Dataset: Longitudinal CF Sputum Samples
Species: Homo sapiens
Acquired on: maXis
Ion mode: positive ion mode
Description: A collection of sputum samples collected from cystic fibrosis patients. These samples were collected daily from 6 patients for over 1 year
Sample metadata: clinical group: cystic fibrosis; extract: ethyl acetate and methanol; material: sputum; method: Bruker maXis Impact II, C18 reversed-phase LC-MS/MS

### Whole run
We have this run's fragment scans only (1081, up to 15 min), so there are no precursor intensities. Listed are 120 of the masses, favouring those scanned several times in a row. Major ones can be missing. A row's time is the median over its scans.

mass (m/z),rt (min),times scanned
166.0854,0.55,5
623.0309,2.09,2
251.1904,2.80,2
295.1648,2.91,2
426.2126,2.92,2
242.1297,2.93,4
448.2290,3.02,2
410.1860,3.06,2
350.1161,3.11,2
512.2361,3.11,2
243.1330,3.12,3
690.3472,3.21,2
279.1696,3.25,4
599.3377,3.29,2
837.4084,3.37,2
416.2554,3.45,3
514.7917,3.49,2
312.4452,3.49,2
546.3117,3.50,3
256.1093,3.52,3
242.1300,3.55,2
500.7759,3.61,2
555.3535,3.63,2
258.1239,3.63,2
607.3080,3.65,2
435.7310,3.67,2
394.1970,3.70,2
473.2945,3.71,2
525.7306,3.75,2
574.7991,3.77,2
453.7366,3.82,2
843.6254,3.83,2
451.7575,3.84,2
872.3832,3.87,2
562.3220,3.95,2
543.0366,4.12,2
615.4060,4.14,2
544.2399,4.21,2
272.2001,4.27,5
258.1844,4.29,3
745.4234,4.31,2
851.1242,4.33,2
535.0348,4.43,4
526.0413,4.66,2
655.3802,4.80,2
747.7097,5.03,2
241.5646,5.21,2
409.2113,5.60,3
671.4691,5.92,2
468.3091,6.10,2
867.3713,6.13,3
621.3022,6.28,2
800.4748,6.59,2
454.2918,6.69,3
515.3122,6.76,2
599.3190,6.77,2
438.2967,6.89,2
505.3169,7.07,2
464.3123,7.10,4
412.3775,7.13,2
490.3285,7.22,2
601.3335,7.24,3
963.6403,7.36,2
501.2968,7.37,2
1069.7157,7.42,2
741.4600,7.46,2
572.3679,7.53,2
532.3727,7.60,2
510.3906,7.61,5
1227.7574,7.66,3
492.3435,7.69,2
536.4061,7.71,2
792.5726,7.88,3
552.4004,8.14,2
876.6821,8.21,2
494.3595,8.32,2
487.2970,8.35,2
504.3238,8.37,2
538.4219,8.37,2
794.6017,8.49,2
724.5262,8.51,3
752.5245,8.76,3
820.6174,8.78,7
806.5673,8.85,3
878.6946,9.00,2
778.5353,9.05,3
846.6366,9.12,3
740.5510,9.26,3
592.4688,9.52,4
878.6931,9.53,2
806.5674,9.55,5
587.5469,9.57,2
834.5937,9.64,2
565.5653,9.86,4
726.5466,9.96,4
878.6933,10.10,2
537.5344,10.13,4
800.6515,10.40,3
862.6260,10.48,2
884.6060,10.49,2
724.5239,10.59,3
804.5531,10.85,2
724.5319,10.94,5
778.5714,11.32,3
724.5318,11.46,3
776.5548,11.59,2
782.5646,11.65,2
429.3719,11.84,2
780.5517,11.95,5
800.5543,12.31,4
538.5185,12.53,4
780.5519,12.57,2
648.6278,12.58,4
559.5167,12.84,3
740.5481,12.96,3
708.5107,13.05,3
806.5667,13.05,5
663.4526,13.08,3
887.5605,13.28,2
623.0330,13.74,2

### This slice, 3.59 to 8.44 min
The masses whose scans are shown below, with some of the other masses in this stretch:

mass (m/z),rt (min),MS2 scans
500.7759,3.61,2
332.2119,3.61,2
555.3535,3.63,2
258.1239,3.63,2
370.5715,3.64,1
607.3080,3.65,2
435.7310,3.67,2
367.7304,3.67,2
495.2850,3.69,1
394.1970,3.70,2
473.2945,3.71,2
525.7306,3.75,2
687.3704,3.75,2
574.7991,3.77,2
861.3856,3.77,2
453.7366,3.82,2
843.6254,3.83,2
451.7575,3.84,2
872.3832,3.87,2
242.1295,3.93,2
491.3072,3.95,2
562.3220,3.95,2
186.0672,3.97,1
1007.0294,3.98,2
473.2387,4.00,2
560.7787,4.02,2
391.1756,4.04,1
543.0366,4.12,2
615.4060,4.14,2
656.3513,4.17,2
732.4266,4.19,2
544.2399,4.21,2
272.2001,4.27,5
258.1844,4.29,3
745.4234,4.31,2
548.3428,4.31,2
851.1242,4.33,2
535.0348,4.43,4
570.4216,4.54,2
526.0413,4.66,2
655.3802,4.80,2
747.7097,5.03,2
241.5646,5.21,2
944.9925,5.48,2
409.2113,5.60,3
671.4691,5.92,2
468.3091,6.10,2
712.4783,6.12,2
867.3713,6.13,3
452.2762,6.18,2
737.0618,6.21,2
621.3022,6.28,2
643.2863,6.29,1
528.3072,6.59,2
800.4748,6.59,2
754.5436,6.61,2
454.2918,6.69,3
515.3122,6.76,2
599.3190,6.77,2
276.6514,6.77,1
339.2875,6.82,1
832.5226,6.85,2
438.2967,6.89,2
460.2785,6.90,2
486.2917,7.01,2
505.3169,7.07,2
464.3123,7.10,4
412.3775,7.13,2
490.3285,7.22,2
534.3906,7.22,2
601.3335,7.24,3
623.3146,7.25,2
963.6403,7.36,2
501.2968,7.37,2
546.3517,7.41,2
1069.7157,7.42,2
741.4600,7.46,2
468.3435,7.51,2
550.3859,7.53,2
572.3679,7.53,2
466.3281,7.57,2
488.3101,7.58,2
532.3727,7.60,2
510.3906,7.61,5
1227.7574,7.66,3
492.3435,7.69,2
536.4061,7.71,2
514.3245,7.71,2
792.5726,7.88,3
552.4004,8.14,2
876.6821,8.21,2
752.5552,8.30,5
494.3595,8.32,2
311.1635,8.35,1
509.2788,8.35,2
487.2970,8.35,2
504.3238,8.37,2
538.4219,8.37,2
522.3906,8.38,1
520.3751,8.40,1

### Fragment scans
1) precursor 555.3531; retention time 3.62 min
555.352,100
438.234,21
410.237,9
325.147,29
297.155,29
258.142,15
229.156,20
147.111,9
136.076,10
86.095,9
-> Small ions: 147.111 C6H15N2O2+. No confident formula. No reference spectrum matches.

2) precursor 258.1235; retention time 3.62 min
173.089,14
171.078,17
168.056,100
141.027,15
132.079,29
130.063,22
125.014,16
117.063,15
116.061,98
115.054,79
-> Tentative composition C14H16N3O2+. (p = 0.84).
Possible structures for C14H15N3O2 [M+H]+ (probability):
- Indolidan, CC1(C)C(=O)Nc2ccc(C3=NNC(=O)CC3)cc21, p=15%
- Indolemycin, CN=C1N=C(O)C(C(C)c2c[nH]c3ccccc23)O1, p=4%
- other, p=81%
Peaks:
- 115.054 C9H7+
- 116.061 C9H8+•
- 168.056 C12H8O+•
- 171.078 C10H9N3+•

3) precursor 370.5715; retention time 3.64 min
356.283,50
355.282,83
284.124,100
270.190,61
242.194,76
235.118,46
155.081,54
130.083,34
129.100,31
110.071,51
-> Small ions: 155.081 C7H11N2O2+. No confident formula. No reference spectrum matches.

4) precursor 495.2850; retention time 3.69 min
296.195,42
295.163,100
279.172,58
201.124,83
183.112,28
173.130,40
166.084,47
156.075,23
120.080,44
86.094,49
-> Small ions: 156.075 C6H10N3O2+, 120.080 C8H10N+. No confident formula. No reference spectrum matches.

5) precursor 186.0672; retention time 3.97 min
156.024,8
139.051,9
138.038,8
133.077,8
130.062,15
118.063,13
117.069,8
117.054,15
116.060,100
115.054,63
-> Tentative composition C9H13ClNO+. Some main peaks are unassigned, so the spectrum may be mixed.

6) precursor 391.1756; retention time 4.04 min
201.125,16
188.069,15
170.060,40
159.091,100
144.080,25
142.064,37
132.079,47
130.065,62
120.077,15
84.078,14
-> [M+H]+ of C22H22N4O3; probably H-trp-trp-oh, NC(Cc1c[nH]c2ccccc12)C(=O)NC(Cc1c[nH]c2ccccc12)C(=O)O or a near isomer. (p = 0.74). Likely class: Carboxylic acids and derivatives.
Possible structures for C22H22N4O3 [M+H]+ (probability):
- H-trp-trp-oh, NC(Cc1c[nH]c2ccccc12)C(=O)NC(Cc1c[nH]c2ccccc12)C(=O)O, p=45%
- NC(Cc1c[nH]c2ccccc12)C(=O)OC(=O)C(N)Cc1c[nH]c2ccccc12, p=4%
- other, p=51%
Peaks:
- 120.077 C3H10N3O2+
- 130.065 C9H8N+
- 132.079 C9H10N+
- 142.064 C10H8N+
- 144.080 C10H10N+
- 159.091 C10H11N2+
- 188.069 C11H10NO2+
- 201.125 C12H15N3+•

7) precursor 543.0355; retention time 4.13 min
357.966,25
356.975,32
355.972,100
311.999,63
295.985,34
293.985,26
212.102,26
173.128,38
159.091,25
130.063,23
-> Small ions: 159.091 C10H11N2+. No confident formula. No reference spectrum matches.

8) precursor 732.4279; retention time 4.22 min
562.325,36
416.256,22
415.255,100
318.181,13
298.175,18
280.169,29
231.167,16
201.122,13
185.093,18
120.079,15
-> Ion C36H58N7O9+, likely [M+H]+ of C36H57N7O9; structure open. A better scan would help confirm this. (p = 0.84).
Peaks:
- 185.093 C11H11N3+•
- 201.122 C9H17N2O3+
- 280.169 C19H22NO+
- 562.325 C33H44N3O5+

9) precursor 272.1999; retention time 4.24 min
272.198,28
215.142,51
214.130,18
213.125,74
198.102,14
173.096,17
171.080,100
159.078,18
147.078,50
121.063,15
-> Neutral losses: C3H9N to 213.125. Formula candidates: C18H26NO+, score 0.77. Top candidate: [M+H]+ of C18H25NO. Assuming C18H26NO+: assigned product ions: 215.142 C15H19O+, 213.125 C15H17O+, 173.096 C12H13O+, 171.080 C12H11O+, 121.063 C8H9O+. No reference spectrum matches.

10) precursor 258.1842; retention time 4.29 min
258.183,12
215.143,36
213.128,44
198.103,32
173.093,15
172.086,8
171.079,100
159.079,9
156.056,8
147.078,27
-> Ion formula C17H24NO+; adduct and structure open. (p = 1.00). Likely class: Morphinans.
Peaks:
- 159.079 C11H11O+
- 171.079 C12H11O+
- 198.103 C14H14O+•
- 215.143 C15H19O+
- 258.183 precursor

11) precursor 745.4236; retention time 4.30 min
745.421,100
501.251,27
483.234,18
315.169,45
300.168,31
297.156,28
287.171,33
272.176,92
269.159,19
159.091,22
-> Ion C36H57N8O9+, likely [M+H]+ of C36H56N8O9; structure open. (p = 0.90). Likely class: Polypeptides. A better scan would help confirm this.
Peaks:
- 159.091 C10H11N2+
- 269.159 C12H21N4O3+
- 272.176 C18H24O2+•
- 287.171 C13H19N8+
- 297.156 C14H17N8+
- 315.169 C18H23N2O3+
- 745.421 precursor

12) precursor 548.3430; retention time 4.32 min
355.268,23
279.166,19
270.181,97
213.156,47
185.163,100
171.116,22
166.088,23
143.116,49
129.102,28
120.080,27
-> Tentative composition C28H46N5O6+. (p = 0.53).
Possible structures for C28H45N5O6 [M+H]+ (probability):
- CCC(C)C(NC(N)=O)C(=O)NC(C(=O)NC(C(=O)NC(Cc1ccccc1)C(=O)O)C(C)CC)C(C)CC (in silico), p=5%
- CCC(C)C(NC(C)=O)C(=O)NC(C(=O)NC(Cc1ccccc1)C(=O)NC(CCCCN)C(=O)O)C(C)C, p=5%
- other, p=90%
Peaks:
- 120.080 C8H10N+
- 129.102 C6H13N2O+
- 171.116 C13H15+
- 185.163 C10H21N2O+
- 355.268 C18H35N4O3+

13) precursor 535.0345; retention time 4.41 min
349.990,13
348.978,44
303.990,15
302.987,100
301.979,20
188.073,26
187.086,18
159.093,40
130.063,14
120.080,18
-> Small ions: 120.080 C8H10N+. No confident formula. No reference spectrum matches.

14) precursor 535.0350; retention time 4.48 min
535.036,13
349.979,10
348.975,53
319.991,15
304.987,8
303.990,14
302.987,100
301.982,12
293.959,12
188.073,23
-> Formula candidates: C14H21N2O16P2+, score 0.20. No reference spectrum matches.

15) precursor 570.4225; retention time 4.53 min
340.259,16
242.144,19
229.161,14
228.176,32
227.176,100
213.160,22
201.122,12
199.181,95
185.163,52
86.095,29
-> Tentative composition C29H56N5O6+. A better scan would help confirm this.

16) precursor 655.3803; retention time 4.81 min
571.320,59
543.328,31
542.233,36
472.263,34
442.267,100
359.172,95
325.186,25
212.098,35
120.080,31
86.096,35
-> Small ions: 120.080 C8H10N+, 86.096 C5H12N+. No confident formula. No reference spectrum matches.

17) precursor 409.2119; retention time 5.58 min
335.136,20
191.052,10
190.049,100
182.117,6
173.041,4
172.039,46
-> Tentative composition C24H29N2O4+. A better scan would help confirm this. (p = 0.76).
Peaks:
- 172.039 C10H6NO2+
- 182.117 C10H16NO2+
- 190.049 C10H8NO3+
- 335.136 C20H19N2O3+

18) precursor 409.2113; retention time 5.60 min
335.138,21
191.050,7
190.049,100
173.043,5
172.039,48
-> Tentative composition C24H29N2O4+. A better scan would help confirm this. (p = 0.77).
Peaks:
- 172.039 C10H6NO2+
- 190.049 C10H8NO3+
- 335.138 C20H19N2O3+

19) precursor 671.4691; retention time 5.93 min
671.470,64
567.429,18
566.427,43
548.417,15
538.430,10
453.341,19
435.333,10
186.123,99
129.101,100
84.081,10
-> Small ions: 84.081 C5H10N+. No confident formula. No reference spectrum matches.

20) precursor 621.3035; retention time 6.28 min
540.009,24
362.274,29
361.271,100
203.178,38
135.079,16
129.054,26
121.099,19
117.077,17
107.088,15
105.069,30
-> Tentatively the lipid LPI 20:4 (C29H49O12P, [M+H]+). (p = 0.58).
Peaks:
- 105.069 C8H9+
- 129.054 C6H9O3+
- 135.079 C9H11O+
- 203.178 C15H23+
- 361.271 C23H37O3+

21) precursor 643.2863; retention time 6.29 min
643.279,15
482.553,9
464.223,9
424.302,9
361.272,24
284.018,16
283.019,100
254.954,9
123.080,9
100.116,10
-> Comes out with scan 20, and together they fit one molecule, C29H49O12P, as [M+H]+ there and [M+Na]+ here. Tentatively the lipid LPI 20:4 (C29H49O12P, [M+Na]+). A better scan would help confirm this. (p = 0.62).
Peaks:
- 123.080 C8H11O+
- 361.272 C23H37O3+
- 643.279 precursor

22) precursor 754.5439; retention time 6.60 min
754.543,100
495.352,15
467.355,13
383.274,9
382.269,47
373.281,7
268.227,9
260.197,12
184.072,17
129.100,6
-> No confident formula. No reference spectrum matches.

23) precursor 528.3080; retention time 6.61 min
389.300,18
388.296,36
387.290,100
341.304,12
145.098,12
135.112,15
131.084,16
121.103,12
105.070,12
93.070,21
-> Tentative composition C27H47NO7P+.

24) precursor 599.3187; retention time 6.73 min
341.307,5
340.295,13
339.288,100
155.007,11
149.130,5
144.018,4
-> Tentatively the lipid LPI 18:1 (C27H51O12P, [M+H]+). A better scan would help confirm this. (p = 0.69).
Peaks:
- 339.288 C21H39O3+

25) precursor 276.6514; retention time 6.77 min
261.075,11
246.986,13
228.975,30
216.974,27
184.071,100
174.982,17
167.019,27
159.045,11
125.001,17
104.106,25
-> No confident formula. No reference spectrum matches.

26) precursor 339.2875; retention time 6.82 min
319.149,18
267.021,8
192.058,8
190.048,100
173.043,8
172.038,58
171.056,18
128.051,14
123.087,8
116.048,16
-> Tentative composition C21H39O3+. Possibly formed in the source. Some main peaks are unassigned, so the spectrum may be mixed.

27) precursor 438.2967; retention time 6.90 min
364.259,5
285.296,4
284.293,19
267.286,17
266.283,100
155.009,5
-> [M+H]+ of LPE O-16:1, C21H44NO6P; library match, given at the level the spectrum supports. The chain is known only by its carbons and double bonds.
Peaks:
- 155.009 C3H8O5P+
- 266.283 C18H36N+
- 284.293 C18H38NO+
- 364.259 C18H39NO4P+

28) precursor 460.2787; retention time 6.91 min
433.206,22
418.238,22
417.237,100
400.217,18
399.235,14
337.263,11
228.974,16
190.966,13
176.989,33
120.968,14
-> Appears at about the same time as scan 27, and the two masses fit one molecule, C21H44NO6P, as [M+H]+ there and [M+Na]+ here. Tentatively the lipid LPE O-16:1 (C21H44NO6P, [M+Na]+).

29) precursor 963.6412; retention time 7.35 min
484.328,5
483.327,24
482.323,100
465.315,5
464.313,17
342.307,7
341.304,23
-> Ion formula C46H97N2O14P2+; adduct and structure open. (p = 0.95). Likely class: Glycerophospholipids.
Peaks:
- 341.304 C21H41O3+
- 464.313 C30H42NO3+

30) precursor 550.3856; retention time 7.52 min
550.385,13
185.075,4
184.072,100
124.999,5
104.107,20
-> lysophosphatidylcholine; LPC 20:1; C28H56NO7P; [M+H]+. Double-bond position and branching are not determined.
Peaks:
- 104.107 C5H14NO+
- 124.999 C2H6O4P+
- 550.385 precursor

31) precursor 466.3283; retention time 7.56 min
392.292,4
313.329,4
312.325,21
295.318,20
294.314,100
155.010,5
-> Ion formula C23H49NO6P+; adduct and structure open. (p = 1.00). Likely class: Glycerophospholipids.
Peaks:
- 155.010 C3H8O5P+
- 294.314 C20H40N+
- 312.325 C20H42NO+

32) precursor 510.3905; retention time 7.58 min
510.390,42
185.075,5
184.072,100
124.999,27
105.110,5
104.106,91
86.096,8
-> C26H56NO6P, seen as [M+H]+: LPC O-18:0. The spectrum gives chain length, not branching or attachment site.
Peaks:
- 86.096 C5H12N+
- 104.106 C5H14NO+
- 124.999 C2H6O4P+
- 510.390 precursor

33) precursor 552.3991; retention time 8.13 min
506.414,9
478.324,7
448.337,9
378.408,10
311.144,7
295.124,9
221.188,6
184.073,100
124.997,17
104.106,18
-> Level 3: LPC 20:0 | C28H58NO7P | [M+H]+. Branching and the place of the chain on the backbone are not determined.
Peaks:
- 104.106 C5H14NO+
- 221.188 C15H25O+
- 378.408 C26H52N+
- 478.324 C24H49NO6P+

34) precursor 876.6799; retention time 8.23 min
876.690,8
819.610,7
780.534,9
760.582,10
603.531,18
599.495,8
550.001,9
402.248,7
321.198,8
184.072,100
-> Level 3: PC O-44:6 | C52H94NO7P | [M+H]+. Sum composition; the individual chains are not resolved.
Peaks:
- 603.531 C39H71O4+

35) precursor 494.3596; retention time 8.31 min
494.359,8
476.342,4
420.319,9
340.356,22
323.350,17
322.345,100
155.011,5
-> [M+H]+ of LPE O-20:1, C25H52NO6P; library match, given at the level the spectrum supports. The chain is known only by its carbons and double bonds.
Peaks:
- 322.345 C22H44N+
- 340.356 C22H46NO+
- 494.359 precursor

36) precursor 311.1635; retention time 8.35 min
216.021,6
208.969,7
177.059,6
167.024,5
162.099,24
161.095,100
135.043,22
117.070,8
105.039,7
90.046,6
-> C20H22O3, seen as [M+H]+; assigned to Avobenzone, COc1ccc(C(=O)CC(=O)c2ccc(C(C)(C)C)cc2)cc1. (p = 0.90). Likely class: Linear 1,3-diarylpropanoids.
Possible structures for C20H22O3 [M+H]+ (probability):
- Avobenzone, COc1ccc(C(=O)CC(=O)c2ccc(C(C)(C)C)cc2)cc1, p=90%
- other, p=10%
Peaks:
- 135.043 C8H7O2+ methylenedioxybenzyl or methoxybenzoyl
- 161.095 C11H13O+ (piece *C(=O)c1ccc(C(C)(C)C)cc1)

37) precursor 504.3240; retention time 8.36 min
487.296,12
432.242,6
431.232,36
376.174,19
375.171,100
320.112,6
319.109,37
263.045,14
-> Tentatively CC(C)(C)c1cc2c(c(C(C)(C)C)c1)OP(=O)(O)Oc1c(cc(C(C)(C)C)cc1C(C)(C)C)C2 (C29H43O4P, [M+NH4]+). (p = 0.61).
Possible structures for C29H43O4P [M+NH4]+ (probability):
- CC(C)(C)c1cc2c(c(C(C)(C)C)c1)OP(=O)(O)Oc1c(cc(C(C)(C)C)cc1C(C)(C)C)C2, p=61%
- other, p=39%
Peaks:
- 263.045 C13H12O4P+
- 375.171 C21H28O4P+
- 431.232 C25H36O4P+
- 487.296 C29H44O4P+

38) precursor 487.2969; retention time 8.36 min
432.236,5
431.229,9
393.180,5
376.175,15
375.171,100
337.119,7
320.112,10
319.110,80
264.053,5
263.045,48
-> Appears at about the same time as scan 37, and the two masses fit one molecule, C29H43O4P, as [M+NH4]+ there and [M+H]+ here. Tentatively CC(C)(C)c1cc2c(c(C(C)(C)C)c1)OP(=O)(O)Oc1c(cc(C(C)(C)C)cc1C(C)(C)C)C2 (C29H43O4P, [M+H]+). A better scan would help confirm this. (p = 0.53).
Possible structures for C29H43O4P [M+H]+ (probability):
- CC(C)(C)c1cc2c(c(C(C)(C)C)c1)OP(=O)(O)Oc1c(cc(C(C)(C)C)cc1C(C)(C)C)C2, p=53%
- other, p=47%
Peaks:
- 263.045 C13H12O4P+
- 375.171 C21H28O4P+

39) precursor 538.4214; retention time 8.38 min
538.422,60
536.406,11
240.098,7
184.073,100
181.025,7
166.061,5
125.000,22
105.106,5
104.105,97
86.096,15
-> Tentatively the lipid LPC O-20:0 (C28H60NO6P, [M+H]+). A better scan would help confirm this. (p = 0.55).
Peaks:
- 86.096 C5H12N+
- 104.105 C5H14NO+
- 125.000 C2H6O4P+
- 166.061 C5H13NO3P+
- 181.025 C5H10O5P+
- 240.098 C8H19NO5P+
- 538.422 precursor

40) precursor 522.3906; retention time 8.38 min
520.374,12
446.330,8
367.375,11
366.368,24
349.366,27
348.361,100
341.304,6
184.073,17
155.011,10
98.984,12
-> Tentatively the lipid LPE O-22:1 (C27H56NO6P, [M+H]+). (p = 0.59).
Peaks:
- 98.984 H4O4P+
- 341.304 C21H41O3+
- 348.361 C24H46N+

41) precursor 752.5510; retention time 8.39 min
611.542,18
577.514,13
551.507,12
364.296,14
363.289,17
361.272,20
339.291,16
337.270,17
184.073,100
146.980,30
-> Tentative composition C41H80NNaO7P+. Another ion of the same compound would help confirm this. (p = 0.64).
Peaks:
- 146.980 C2H5NaO4P+
- 339.291 C24H37N+•
- 361.272 C23H37O3+

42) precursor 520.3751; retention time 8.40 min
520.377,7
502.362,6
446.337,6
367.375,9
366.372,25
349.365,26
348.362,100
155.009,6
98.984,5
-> Ion formula C27H55NO6P+; adduct and structure open.

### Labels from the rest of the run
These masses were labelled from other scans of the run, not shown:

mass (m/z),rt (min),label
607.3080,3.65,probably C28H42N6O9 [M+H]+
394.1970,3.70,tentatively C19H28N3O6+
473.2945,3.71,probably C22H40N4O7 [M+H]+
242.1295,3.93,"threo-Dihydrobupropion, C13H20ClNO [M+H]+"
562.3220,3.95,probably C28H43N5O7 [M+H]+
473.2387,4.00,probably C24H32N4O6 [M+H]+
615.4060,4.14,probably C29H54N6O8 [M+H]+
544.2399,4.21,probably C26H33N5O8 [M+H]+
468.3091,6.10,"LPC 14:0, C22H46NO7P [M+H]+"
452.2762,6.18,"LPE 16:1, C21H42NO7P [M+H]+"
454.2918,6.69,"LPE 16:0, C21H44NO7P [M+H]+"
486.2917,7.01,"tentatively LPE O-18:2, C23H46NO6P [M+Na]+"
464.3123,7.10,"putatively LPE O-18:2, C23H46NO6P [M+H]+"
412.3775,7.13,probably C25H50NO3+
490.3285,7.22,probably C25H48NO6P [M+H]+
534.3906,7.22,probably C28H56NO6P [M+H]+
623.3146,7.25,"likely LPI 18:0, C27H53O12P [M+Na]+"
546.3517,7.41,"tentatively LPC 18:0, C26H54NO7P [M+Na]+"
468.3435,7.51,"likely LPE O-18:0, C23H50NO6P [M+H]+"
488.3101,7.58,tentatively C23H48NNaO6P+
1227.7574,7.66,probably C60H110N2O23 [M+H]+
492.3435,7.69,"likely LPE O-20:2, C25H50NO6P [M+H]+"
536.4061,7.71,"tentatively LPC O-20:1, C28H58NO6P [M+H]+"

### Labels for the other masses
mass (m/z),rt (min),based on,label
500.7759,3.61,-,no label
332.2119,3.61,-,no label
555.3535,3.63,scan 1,no label
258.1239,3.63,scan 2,tentatively C14H16N3O2+
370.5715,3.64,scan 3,no label
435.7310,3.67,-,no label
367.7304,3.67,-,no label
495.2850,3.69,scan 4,no label
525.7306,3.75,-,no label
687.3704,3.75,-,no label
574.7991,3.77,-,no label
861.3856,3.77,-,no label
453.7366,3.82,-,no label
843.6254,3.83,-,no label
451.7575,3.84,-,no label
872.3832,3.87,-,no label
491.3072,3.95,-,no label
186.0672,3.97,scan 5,tentatively C9H13ClNO+ (the spectrum may be mixed)
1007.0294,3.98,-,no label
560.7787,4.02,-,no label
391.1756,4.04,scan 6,"likely H-trp-trp-oh or an isomer, C22H22N4O3 [M+H]+"
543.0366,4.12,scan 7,no label
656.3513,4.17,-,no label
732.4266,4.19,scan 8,probably C36H57N7O9 [M+H]+
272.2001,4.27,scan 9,no label
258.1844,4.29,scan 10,C17H24NO+
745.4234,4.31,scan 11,probably C36H56N8O9 [M+H]+
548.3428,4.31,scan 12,tentatively C28H46N5O6+
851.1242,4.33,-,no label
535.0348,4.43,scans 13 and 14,no label
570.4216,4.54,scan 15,tentatively C29H56N5O6+
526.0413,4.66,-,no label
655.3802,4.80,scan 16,no label
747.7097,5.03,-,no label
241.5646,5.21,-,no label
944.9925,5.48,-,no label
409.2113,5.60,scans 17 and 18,tentatively C24H29N2O4+
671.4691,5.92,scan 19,no label
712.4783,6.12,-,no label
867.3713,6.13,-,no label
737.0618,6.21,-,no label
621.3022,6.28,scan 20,"tentatively LPI 20:4, C29H49O12P [M+H]+"
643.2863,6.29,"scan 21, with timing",probably [M+Na]+ of the molecule that gives 621.3022 (tentatively LPI 20:4)
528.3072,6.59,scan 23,tentatively C27H47NO7P+
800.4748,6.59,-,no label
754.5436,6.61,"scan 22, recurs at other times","no label (perhaps background, or a peak's tail)"
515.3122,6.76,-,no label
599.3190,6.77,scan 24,"tentatively LPI 18:1, C27H51O12P [M+H]+"
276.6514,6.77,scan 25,no label
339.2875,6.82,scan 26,tentatively C21H39O3+ (the spectrum may be mixed)
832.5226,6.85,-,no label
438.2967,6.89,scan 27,"putatively LPE O-16:1, C21H44NO6P [M+H]+"
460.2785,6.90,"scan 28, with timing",probably [M+Na]+ of the molecule that gives 438.2967 (putatively LPE O-16:1)
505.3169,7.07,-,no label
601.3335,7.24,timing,probably [M+H]+ of the molecule that gives 623.3146 (likely LPI 18:0)
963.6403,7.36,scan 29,C46H97N2O14P2+
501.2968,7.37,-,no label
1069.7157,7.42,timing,probably [2M+Na]+ of the molecule that gives 546.3517 (tentatively LPC 18:0)
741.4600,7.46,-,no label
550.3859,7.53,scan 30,"LPC 20:1, C28H56NO7P [M+H]+"
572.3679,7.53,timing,probably [M+Na]+ of the molecule that gives 550.3859 (LPC 20:1)
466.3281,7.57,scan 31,C23H49NO6P+
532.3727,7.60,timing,probably [M+Na]+ of the molecule that gives 510.3906 (putatively LPC O-18:0)
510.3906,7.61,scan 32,"putatively LPC O-18:0, C26H56NO6P [M+H]+"
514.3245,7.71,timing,probably [M+Na]+ of the molecule that gives 492.3435 (likely LPE O-20:2)
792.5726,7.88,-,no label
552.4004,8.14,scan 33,"LPC 20:0, C28H58NO7P [M+H]+"
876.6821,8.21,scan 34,"PC O-44:6, C52H94NO7P [M+H]+"
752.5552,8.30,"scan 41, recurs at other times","tentatively C41H80NNaO7P+ (perhaps background, or a peak's tail)"
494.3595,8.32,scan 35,"putatively LPE O-20:1, C25H52NO6P [M+H]+"
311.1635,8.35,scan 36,"Avobenzone, C20H22O3 [M+H]+"
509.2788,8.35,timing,"probably [M+Na]+ of the molecule that gives 487.2970 (C29H43O4P), usually a lab contaminant"
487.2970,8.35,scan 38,"tentatively CC(C)(C)c1cc2c(c(C(C)(C)C)c1)OP(=O)(O)Oc1c(cc(C(C)(C)C)cc1C(C)(C)C)C2, C29H43O4P [M+H]+, usually a lab contaminant"
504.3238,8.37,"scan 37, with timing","probably [M+NH4]+ of the molecule that gives 487.2970 (C29H43O4P), usually a lab contaminant"
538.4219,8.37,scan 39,"tentatively LPC O-20:0, C28H60NO6P [M+H]+"
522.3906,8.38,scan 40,"tentatively LPE O-22:1, C27H56NO6P [M+H]+"
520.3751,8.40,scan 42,probably C27H55NO6P+

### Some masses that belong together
- At 6.28 min, 2 masses probably come from one molecule, tentatively LPI 20:4 (C29H49O12P): 621.3022 [M+H]+ and 643.2863 [M+Na]+.
- At 6.89 min, 2 masses probably come from one molecule, putatively LPE O-16:1 (C21H44NO6P): 438.2967 [M+H]+ and 460.2785 [M+Na]+.
- At 7.25 min, 2 masses probably come from one molecule, likely LPI 18:0 (C27H53O12P): 623.3146 [M+Na]+ and 601.3335 [M+H]+.
- At 7.41 min, 2 masses probably come from one molecule, tentatively LPC 18:0 (C26H54NO7P): 546.3517 [M+Na]+ and 1069.7157 [2M+Na]+.
- At 7.53 min, 2 masses probably come from one molecule, LPC 20:1 (C28H56NO7P): 550.3859 [M+H]+ and 572.3679 [M+Na]+.
- At 7.61 min, 2 masses probably come from one molecule, putatively LPC O-18:0 (C26H56NO6P): 510.3906 [M+H]+ and 532.3727 [M+Na]+.
- At 7.69 min, 2 masses probably come from one molecule, likely LPE O-20:2 (C25H50NO6P): 492.3435 [M+H]+ and 514.3245 [M+Na]+.
- At 8.35 min, 3 masses probably come from one molecule, tentatively CC(C)(C)c1cc2c(c(C(C)(C)C)c1)OP(=O)(O)Oc1c(cc(C(C)(C)C)cc1C(C)(C)C)C2 (C29H43O4P), usually a lab contaminant: 487.2970 [M+H]+, 509.2788 [M+Na]+ and 504.3238 [M+NH4]+.